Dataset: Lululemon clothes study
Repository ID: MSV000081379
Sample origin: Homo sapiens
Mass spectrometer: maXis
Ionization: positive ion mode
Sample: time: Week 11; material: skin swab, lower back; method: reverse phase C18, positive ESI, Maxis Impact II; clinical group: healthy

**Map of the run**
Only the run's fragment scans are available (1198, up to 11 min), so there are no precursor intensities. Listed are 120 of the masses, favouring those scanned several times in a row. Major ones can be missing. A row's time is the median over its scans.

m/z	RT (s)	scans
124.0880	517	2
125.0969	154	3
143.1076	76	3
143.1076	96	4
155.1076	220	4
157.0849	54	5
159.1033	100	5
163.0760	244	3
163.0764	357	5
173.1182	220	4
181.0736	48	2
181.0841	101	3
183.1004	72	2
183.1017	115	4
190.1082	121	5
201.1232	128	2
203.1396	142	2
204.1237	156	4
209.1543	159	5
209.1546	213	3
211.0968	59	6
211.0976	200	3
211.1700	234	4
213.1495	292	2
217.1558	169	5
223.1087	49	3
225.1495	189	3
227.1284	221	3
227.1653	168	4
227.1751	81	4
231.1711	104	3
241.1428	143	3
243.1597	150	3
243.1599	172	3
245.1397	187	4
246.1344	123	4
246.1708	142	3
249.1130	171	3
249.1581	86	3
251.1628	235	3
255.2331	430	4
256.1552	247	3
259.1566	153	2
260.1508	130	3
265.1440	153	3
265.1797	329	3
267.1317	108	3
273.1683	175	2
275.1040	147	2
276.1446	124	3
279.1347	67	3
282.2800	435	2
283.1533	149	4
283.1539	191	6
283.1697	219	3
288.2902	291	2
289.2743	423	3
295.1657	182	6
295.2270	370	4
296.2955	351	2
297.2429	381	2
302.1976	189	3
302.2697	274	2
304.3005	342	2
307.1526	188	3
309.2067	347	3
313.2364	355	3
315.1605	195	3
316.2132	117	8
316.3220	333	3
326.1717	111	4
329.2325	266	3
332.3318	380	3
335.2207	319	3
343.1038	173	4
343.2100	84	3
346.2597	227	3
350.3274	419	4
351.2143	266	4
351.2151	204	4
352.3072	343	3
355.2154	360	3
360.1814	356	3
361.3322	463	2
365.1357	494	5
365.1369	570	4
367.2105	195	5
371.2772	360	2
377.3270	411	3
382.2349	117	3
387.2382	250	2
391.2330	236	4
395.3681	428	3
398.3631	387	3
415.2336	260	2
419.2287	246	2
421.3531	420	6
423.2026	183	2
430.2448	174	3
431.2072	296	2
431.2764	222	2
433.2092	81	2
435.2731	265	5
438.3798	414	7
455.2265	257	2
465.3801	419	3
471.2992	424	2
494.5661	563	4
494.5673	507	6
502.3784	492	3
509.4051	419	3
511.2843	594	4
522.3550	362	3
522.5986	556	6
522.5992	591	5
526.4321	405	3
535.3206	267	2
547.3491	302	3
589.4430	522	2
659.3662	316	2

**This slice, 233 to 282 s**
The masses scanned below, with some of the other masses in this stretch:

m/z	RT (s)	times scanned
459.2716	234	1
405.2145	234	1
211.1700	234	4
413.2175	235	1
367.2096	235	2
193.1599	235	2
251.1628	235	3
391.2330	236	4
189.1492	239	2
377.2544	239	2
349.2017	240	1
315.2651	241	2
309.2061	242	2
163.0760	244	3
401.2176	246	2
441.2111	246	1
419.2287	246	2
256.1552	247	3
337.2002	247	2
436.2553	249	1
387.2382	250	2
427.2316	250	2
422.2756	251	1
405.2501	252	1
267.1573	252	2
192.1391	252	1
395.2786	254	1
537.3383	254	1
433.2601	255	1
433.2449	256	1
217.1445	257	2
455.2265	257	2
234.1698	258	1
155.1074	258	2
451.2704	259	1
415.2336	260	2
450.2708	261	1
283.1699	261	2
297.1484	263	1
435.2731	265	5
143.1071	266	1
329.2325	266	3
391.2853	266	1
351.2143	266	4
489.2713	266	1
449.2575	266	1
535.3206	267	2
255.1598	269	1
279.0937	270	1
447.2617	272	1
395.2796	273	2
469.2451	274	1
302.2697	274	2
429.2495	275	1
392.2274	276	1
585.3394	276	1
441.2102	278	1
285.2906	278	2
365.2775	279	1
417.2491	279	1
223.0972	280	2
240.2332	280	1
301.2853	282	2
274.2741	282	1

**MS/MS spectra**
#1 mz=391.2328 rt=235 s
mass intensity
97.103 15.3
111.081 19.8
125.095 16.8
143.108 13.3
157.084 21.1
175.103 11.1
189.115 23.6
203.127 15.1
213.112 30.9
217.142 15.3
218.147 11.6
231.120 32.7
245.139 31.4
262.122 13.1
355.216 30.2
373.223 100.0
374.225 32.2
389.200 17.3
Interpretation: Tentative composition C19H35O8+.
Peak assignments:
- 97.103 = C7H13+
- 111.081 = C7H11O+
- 125.095 = C8H13O+
- 143.108 = C8H15O2+
- 157.084 = C8H13O3+
- 203.127 = C10H19O4+
- 213.112 = C11H17O4+
- 217.142 = C11H21O4+
- 245.139 = C12H21O5+
- 373.223 = C19H33O7+

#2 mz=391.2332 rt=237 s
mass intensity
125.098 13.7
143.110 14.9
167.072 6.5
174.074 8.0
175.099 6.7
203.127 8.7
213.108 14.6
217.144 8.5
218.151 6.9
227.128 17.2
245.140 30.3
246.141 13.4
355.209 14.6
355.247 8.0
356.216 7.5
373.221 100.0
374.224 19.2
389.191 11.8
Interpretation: Tentative composition C19H35O8+.
Peak assignments:
- 125.098 = C8H13O+
- 167.072 = C9H11O3+
- 203.127 = C10H19O4+
- 217.144 = C11H21O4+
- 227.128 = C12H19O4+
- 245.140 = C12H21O5+
- 355.209 = C19H31O6+
- 373.221 = C19H33O7+

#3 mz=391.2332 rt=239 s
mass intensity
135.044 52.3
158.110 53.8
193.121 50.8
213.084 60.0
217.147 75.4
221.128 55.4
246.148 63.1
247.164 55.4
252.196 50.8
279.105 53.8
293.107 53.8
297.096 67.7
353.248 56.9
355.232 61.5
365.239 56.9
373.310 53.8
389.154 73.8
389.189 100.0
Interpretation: Ion formula C19H35O8+; adduct and structure open. A better scan would help confirm this. Much of the strong signal is not assigned to this ion.

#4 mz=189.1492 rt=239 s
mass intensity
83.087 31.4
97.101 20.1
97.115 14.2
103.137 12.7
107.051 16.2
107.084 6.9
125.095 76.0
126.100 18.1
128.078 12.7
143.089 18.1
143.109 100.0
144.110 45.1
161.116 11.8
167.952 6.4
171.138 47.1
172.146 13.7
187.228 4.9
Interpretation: C10H21O3+; most likely C10H20O3 as [M+H]+. No structure assigned.
Peak assignments:
- 83.087 = C6H11+
- 97.101 = C7H13+
- 107.084 = C8H11+
- 125.095 = C8H13O+
- 143.109 = C8H15O2+
- 161.116 = C8H17O3+
- 171.138 = C10H19O2+
Structure candidates for C10H20O3 [M+H]+, most likely first:
- ethyl 8-hydroxyoctanoate, CCOC(=O)CCCCCCCO (44%)
- r-ethyl-3-hydroxyoctanoate, CCCCCC(O)CC(=O)OCC (3%)
- none of these (53%)

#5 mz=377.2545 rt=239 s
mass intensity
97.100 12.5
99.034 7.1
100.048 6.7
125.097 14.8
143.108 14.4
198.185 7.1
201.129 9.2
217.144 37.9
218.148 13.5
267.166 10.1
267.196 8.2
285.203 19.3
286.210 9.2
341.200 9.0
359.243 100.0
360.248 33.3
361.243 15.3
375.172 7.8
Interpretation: Tentative composition C19H37O7+.
Peak assignments:
- 97.100 = C7H13+
- 125.097 = C8H13O+
- 143.108 = C8H15O2+
- 201.129 = C14H17O+
- 217.144 = C11H21O4+
- 267.196 = C16H27O3+
- 285.203 = C16H29O4+
- 359.243 = C19H35O6+

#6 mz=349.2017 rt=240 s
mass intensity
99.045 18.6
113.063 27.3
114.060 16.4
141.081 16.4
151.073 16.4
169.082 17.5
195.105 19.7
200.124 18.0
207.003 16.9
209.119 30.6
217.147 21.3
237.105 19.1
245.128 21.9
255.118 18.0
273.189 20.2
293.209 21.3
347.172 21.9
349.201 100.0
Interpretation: Tentative composition C20H29O5+. A better scan would help confirm this. Much of the strong signal is not assigned to this ion.

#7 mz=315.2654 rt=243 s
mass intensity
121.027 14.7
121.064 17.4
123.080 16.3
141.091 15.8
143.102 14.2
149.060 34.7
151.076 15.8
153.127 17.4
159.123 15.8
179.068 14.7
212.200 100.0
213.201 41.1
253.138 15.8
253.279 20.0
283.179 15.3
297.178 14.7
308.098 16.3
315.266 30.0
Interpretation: Ion formula C17H35N2O3+; adduct and structure open. A better scan would help confirm this. Much of the strong signal is not assigned to this ion.

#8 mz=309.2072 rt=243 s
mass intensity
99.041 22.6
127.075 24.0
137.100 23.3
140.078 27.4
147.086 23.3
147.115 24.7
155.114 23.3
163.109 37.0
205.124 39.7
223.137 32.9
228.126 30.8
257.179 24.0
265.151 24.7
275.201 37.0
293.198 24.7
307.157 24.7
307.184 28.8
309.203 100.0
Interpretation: Tentative composition C18H29O4+. A better scan would help confirm this. Much of the strong signal is not assigned to this ion.

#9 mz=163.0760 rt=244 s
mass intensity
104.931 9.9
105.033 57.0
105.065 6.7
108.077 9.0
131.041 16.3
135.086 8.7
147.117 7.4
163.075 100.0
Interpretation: Tentative composition C10H11O2+. A better scan would help confirm this.

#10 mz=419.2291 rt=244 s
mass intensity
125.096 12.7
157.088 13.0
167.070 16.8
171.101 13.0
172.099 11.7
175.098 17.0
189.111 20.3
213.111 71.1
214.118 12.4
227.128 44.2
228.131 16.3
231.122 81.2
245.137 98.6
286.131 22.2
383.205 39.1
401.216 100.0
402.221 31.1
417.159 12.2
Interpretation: Tentative composition C20H35O9+.
Peak assignments:
- 125.096 = C8H13O+
- 167.070 = C9H11O3+
- 171.101 = C9H15O3+
- 175.098 = C8H15O4+
- 189.111 = C9H17O4+
- 213.111 = C11H17O4+
- 227.128 = C12H19O4+
- 231.122 = C11H19O5+
- 245.137 = C12H21O5+
- 383.205 = C20H31O7+
- 401.216 = C20H33O8+

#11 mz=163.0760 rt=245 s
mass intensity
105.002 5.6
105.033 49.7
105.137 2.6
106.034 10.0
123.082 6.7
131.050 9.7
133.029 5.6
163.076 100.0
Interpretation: Ion formula C10H11O2+; adduct and structure open.
Peak assignments:
- 105.033 = C7H5O+
- 131.050 = C9H7O+
- 133.029 = C8H5O2+
- 163.076 = C10H11O2+ (precursor)
Structure candidates for C10H10O2 [M+H]+, most likely first:
- Allyl benzoate, C=CCOC(=O)c1ccccc1 (29%)
- Benzoylacetone, CC(=O)CC(=O)c1ccccc1 (5%)
- none of these (66%)

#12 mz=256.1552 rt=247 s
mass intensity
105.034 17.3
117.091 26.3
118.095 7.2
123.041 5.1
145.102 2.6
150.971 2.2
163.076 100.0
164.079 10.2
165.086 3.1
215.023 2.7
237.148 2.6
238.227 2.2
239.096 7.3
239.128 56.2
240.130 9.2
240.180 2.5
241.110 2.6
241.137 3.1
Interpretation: C13H22NO4+; most likely C13H18O4 as [M+NH4]+. No structure assigned. Likely class: Benzene and substituted derivatives. A better scan would help confirm this.
Peak assignments:
- 105.034 = C7H5O+
- 117.091 = C6H13O2+
- 163.076 = C10H11O2+
- 239.128 = C13H19O4+

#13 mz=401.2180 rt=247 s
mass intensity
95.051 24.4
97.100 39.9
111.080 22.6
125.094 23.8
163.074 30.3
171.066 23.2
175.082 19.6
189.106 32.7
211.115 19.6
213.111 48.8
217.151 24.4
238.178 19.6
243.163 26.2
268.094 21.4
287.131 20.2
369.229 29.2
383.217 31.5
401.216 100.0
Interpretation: Ion formula C20H33O8+; adduct and structure open. Another ion of the same compound would help confirm this.

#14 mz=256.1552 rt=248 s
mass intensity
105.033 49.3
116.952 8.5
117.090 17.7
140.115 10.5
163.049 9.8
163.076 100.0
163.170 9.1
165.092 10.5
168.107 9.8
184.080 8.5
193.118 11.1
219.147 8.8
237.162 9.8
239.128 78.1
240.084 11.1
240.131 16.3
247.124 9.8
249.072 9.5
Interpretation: Tentative composition C13H22NO4+.
Peak assignments:
- 105.033 = C7H5O+
- 117.090 = C6H13O2+
- 163.076 = C10H11O2+
- 165.092 = C10H13O2+
- 239.128 = C13H19O4+

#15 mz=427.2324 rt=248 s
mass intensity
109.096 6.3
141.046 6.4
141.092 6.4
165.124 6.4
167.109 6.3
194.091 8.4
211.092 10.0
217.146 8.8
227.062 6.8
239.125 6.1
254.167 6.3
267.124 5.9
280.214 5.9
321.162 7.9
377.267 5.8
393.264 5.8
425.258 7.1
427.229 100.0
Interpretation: Tentative composition C20H36NaO8+. Another ion of the same compound would help confirm this.

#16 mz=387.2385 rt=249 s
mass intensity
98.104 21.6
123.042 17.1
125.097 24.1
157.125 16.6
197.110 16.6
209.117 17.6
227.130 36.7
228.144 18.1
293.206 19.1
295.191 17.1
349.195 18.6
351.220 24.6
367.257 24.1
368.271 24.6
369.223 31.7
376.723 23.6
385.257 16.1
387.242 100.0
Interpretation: Ion formula C20H35O7+; adduct and structure open. Another ion of the same compound would help confirm this. Much of the strong signal is not assigned to this ion.

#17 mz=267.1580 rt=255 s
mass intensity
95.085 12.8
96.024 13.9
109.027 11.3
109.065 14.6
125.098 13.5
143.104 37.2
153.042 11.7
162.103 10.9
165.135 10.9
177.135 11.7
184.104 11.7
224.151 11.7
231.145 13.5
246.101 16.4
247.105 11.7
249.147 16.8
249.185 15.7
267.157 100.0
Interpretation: Tentative composition C15H23O4+. A better scan would help confirm this.

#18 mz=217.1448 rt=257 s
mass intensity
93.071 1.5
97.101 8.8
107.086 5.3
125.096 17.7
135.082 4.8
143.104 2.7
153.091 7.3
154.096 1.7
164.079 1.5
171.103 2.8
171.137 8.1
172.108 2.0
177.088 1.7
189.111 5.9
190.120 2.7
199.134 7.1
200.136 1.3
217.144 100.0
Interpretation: Ion formula C11H21O4+; adduct and structure open.
Peak assignments:
- 93.071 = C7H9+
- 97.101 = C7H13+
- 107.086 = C8H11+
- 125.096 = C8H13O+
- 135.082 = C9H11O+
- 153.091 = C9H13O2+
- 171.103 = C9H15O3+
- 171.137 = C10H19O2+
- 189.111 = C9H17O4+
- 199.134 = C11H19O3+
- 217.144 = C11H21O4+ (precursor)

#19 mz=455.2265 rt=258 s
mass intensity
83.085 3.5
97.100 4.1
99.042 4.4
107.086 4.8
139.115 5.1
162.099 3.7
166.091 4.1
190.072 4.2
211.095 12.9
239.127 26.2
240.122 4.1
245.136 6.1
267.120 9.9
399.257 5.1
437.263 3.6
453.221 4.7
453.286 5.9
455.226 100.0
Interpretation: Tentative composition C21H36NaO9+.
Peak assignments:
- 83.085 = C6H11+
- 97.100 = C7H13+
- 99.042 = C3H8NaO2+
- 107.086 = C8H11+
- 455.226 = C21H36NaO9+ (precursor)

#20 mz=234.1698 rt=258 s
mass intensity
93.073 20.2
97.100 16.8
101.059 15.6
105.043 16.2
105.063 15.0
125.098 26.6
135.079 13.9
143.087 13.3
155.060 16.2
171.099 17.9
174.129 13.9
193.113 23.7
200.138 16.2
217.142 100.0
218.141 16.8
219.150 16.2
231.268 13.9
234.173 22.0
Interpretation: Tentatively azelaic acid monoethyl ester, CCOC(=O)CCCCCCCC(=O)O (C11H20O4, [M+NH4]+). A better scan would help confirm this.
Peak assignments:
- 97.100 = C7H13+
- 101.059 = C5H9O2+
- 125.098 = C8H13O+
- 135.079 = C9H11O+
- 217.142 = C11H21O4+
- 218.141 = C10H20NO4+
Structure candidates for C11H20O4 [M+NH4]+, most likely first:
- azelaic acid monoethyl ester, CCOC(=O)CCCCCCCC(=O)O (62%)
- none of these (38%)

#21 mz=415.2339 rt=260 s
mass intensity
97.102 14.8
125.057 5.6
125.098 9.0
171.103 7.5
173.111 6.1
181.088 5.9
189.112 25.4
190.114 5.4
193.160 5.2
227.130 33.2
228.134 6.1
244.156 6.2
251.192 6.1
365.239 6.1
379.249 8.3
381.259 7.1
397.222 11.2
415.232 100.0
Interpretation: Ion formula C21H35O8+; adduct and structure open. Possibly formed in the source.

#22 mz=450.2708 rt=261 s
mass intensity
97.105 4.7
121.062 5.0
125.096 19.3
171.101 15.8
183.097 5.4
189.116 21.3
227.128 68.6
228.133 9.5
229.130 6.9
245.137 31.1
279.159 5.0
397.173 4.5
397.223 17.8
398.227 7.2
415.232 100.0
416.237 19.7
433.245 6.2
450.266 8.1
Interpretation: Ion formula C21H40NO9+; adduct and structure open.
Peak assignments:
- 125.096 = C8H13O+
- 171.101 = C9H15O3+
- 227.128 = C12H19O4+
- 245.137 = C12H21O5+
- 397.223 = C21H33O7+
- 415.232 = C21H35O8+
- 433.245 = C21H37O9+
- 450.266 = C21H40NO9+ (precursor)

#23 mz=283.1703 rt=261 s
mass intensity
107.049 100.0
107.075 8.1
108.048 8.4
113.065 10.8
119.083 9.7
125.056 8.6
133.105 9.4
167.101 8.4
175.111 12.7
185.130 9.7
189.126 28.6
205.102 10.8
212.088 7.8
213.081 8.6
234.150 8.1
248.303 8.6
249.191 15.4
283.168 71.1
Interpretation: Tentative composition C19H23O2+.
Peak assignments:
- 107.049 = C7H7O+
- 175.111 = C12H15O+
- 189.126 = C13H17O+
- 205.102 = C16H13+
- 283.168 = C19H23O2+ (precursor)

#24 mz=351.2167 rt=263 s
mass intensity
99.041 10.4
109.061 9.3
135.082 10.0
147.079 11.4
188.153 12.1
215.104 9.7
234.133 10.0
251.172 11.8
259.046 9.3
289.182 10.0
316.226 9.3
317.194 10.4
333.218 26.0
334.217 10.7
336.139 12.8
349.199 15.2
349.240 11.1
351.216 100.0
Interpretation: Tentative composition C20H31O5+. A better scan would help confirm this.

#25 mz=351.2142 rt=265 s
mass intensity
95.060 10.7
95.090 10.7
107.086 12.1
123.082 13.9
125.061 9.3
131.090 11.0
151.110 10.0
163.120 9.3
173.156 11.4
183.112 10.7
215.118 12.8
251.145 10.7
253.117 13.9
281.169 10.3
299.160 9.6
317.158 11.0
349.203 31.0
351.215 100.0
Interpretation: Tentative composition C20H31O5+. A better scan would help confirm this.

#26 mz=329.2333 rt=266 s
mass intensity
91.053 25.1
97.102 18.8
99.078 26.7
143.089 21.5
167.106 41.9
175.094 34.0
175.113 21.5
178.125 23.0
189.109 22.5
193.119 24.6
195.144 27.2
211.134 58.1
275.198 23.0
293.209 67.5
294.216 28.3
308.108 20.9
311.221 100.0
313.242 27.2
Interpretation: Tentative composition C18H33O5+. A better scan would help confirm this.
Peak assignments:
- 91.053 = C7H7+
- 97.102 = C7H13+
- 167.106 = C10H15O2+
- 175.113 = C12H15O+
- 211.134 = C12H19O3+
- 275.198 = C18H27O2+
- 293.209 = C18H29O3+
- 311.221 = C18H31O4+

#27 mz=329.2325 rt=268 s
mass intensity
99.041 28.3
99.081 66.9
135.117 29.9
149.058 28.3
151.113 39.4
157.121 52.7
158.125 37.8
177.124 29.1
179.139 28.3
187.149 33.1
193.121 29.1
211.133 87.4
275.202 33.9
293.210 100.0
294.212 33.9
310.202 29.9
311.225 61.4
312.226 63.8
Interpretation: Tentative composition C18H33O5+.
Peak assignments:
- 99.081 = C6H11O+
- 135.117 = C10H15+
- 149.058 = C9H9O2+
- 151.113 = C10H15O+
- 157.121 = C9H17O2+
- 211.133 = C12H19O3+
- 275.202 = C18H27O2+
- 293.210 = C18H29O3+
- 311.225 = C18H31O4+

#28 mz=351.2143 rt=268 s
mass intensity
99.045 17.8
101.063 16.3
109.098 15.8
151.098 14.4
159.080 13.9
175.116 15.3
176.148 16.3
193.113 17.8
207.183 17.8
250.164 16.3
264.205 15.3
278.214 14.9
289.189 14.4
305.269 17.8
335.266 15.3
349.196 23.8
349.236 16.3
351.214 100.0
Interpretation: Tentative composition C20H31O5+. A better scan would help confirm this. Much of the strong signal is not assigned to this ion.

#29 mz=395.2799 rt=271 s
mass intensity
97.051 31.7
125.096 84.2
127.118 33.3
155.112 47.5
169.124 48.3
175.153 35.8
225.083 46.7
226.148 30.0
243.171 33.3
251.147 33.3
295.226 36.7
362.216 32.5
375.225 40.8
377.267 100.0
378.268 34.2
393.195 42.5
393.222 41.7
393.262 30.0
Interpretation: Tentative composition C23H39O5+. A better scan would help confirm this. Much of the strong signal is not assigned to this ion.

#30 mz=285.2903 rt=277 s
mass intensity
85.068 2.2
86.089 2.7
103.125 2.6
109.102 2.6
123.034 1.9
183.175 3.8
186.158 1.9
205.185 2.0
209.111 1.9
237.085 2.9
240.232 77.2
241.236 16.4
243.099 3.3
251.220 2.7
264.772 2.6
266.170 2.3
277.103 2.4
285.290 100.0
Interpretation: C17H37N2O+; most likely C17H36N2O as [M+H]+. No structure assigned.
Peak assignments:
- 183.175 = C12H23O+
- 240.232 = C15H30NO+
- 285.290 = C17H37N2O+ (precursor)
Structure candidates for C17H36N2O [M+H]+, most likely first:
- N-[2-(dimethylamino)ethyl]tridecanamide, CCCCCCCCCCCCC(=O)NCCN(C)C (5%)
- N-[3-(Dimethylamino)propyl]dodecanamide, CCCCCCCCCCCC(=O)NCCCN(C)C (5%)
- N-[3-(ethylamino)propyl]dodecanamide, CCCCCCCCCCCC(=O)NCCCNCC (4%)
- none of these (86%)

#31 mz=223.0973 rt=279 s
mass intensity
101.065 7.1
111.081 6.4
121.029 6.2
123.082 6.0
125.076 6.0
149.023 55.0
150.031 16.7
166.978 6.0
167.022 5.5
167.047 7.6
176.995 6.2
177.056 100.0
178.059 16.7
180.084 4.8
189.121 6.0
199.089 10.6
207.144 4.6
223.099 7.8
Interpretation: Diethyl phthalate, CCOC(=O)c1ccccc1C(=O)OCC; C12H14O4, [M+H]+. No standard was run.
Peak assignments:
- 111.081 = C7H11O+
- 121.029 = C7H5O2+
- 123.082 = C8H11O+
- 149.023 = C8H5O3+
- 177.056 = C10H9O3+
- 223.099 = C12H15O4+ (precursor)
Structure candidates for C12H14O4 [M+H]+, most likely first:
- Diethyl phthalate, CCOC(=O)c1ccccc1C(=O)OCC (91%)
- none of these (9%)

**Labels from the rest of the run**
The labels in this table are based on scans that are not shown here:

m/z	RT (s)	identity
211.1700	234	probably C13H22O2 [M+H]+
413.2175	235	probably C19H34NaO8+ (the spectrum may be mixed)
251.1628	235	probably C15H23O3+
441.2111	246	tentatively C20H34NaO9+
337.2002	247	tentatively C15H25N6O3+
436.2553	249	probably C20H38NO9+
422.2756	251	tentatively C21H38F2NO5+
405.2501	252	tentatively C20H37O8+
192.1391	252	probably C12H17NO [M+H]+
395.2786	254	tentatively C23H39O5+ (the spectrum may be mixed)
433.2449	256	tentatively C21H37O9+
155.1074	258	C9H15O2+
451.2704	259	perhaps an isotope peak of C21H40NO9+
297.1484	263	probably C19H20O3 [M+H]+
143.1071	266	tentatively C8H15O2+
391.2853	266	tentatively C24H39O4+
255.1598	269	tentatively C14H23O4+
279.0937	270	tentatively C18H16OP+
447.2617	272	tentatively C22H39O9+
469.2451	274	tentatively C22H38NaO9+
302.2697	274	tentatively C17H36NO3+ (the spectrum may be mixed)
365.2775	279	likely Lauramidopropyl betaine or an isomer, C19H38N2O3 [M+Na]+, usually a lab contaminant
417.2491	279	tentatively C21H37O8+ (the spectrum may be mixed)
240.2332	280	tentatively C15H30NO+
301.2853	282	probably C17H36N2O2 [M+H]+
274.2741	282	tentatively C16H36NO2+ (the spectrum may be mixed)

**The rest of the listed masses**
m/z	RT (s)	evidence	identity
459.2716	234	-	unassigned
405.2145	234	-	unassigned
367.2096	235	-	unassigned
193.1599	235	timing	probably [M+H-H2O]+ of the molecule that gives 211.1700 (C13H22O2)
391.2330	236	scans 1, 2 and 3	tentatively C19H35O8+
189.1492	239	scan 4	probably C10H20O3 [M+H]+
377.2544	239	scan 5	tentatively C19H37O7+
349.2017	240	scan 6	tentatively C20H29O5+ (the spectrum may be mixed)
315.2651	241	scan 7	probably C17H35N2O3+ (the spectrum may be mixed)
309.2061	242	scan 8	tentatively C18H29O4+ (the spectrum may be mixed)
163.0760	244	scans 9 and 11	tentatively C10H11O2+
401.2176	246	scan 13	probably C20H33O8+
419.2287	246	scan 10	tentatively C20H35O9+
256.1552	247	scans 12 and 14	probably C13H18O4 [M+NH4]+
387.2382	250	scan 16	probably C20H35O7+ (the spectrum may be mixed)
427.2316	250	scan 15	tentatively C20H36NaO8+
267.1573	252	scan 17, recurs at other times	tentatively C15H23O4+ (perhaps background, or a peak's tail)
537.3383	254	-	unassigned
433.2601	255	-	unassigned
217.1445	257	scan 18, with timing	probably [M+H]+ of the molecule that gives 234.1698 (tentatively azelaic acid monoethyl ester)
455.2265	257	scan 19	tentatively C21H36NaO9+
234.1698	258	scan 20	tentatively azelaic acid monoethyl ester, C11H20O4 [M+NH4]+
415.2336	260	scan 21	probably C21H35O8+
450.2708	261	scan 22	C21H40NO9+
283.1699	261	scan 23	tentatively C19H23O2+
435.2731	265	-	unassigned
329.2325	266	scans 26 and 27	tentatively C18H33O5+
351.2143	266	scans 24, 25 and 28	tentatively C20H31O5+
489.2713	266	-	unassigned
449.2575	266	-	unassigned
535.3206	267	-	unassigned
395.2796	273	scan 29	tentatively C23H39O5+ (the spectrum may be mixed)
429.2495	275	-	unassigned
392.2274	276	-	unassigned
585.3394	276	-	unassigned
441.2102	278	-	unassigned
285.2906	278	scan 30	probably C17H36N2O [M+H]+
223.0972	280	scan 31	Diethyl phthalate, C12H14O4 [M+H]+, usually a lab contaminant

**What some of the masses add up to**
- At 234 s, 2 masses probably come from one molecule, C13H22O2: 211.1700 [M+H]+ and 193.1599 [M+H-H2O]+.
- At 258 s, 2 masses probably come from one molecule, tentatively azelaic acid monoethyl ester (C11H20O4): 234.1698 [M+NH4]+ and 217.1445 [M+H]+.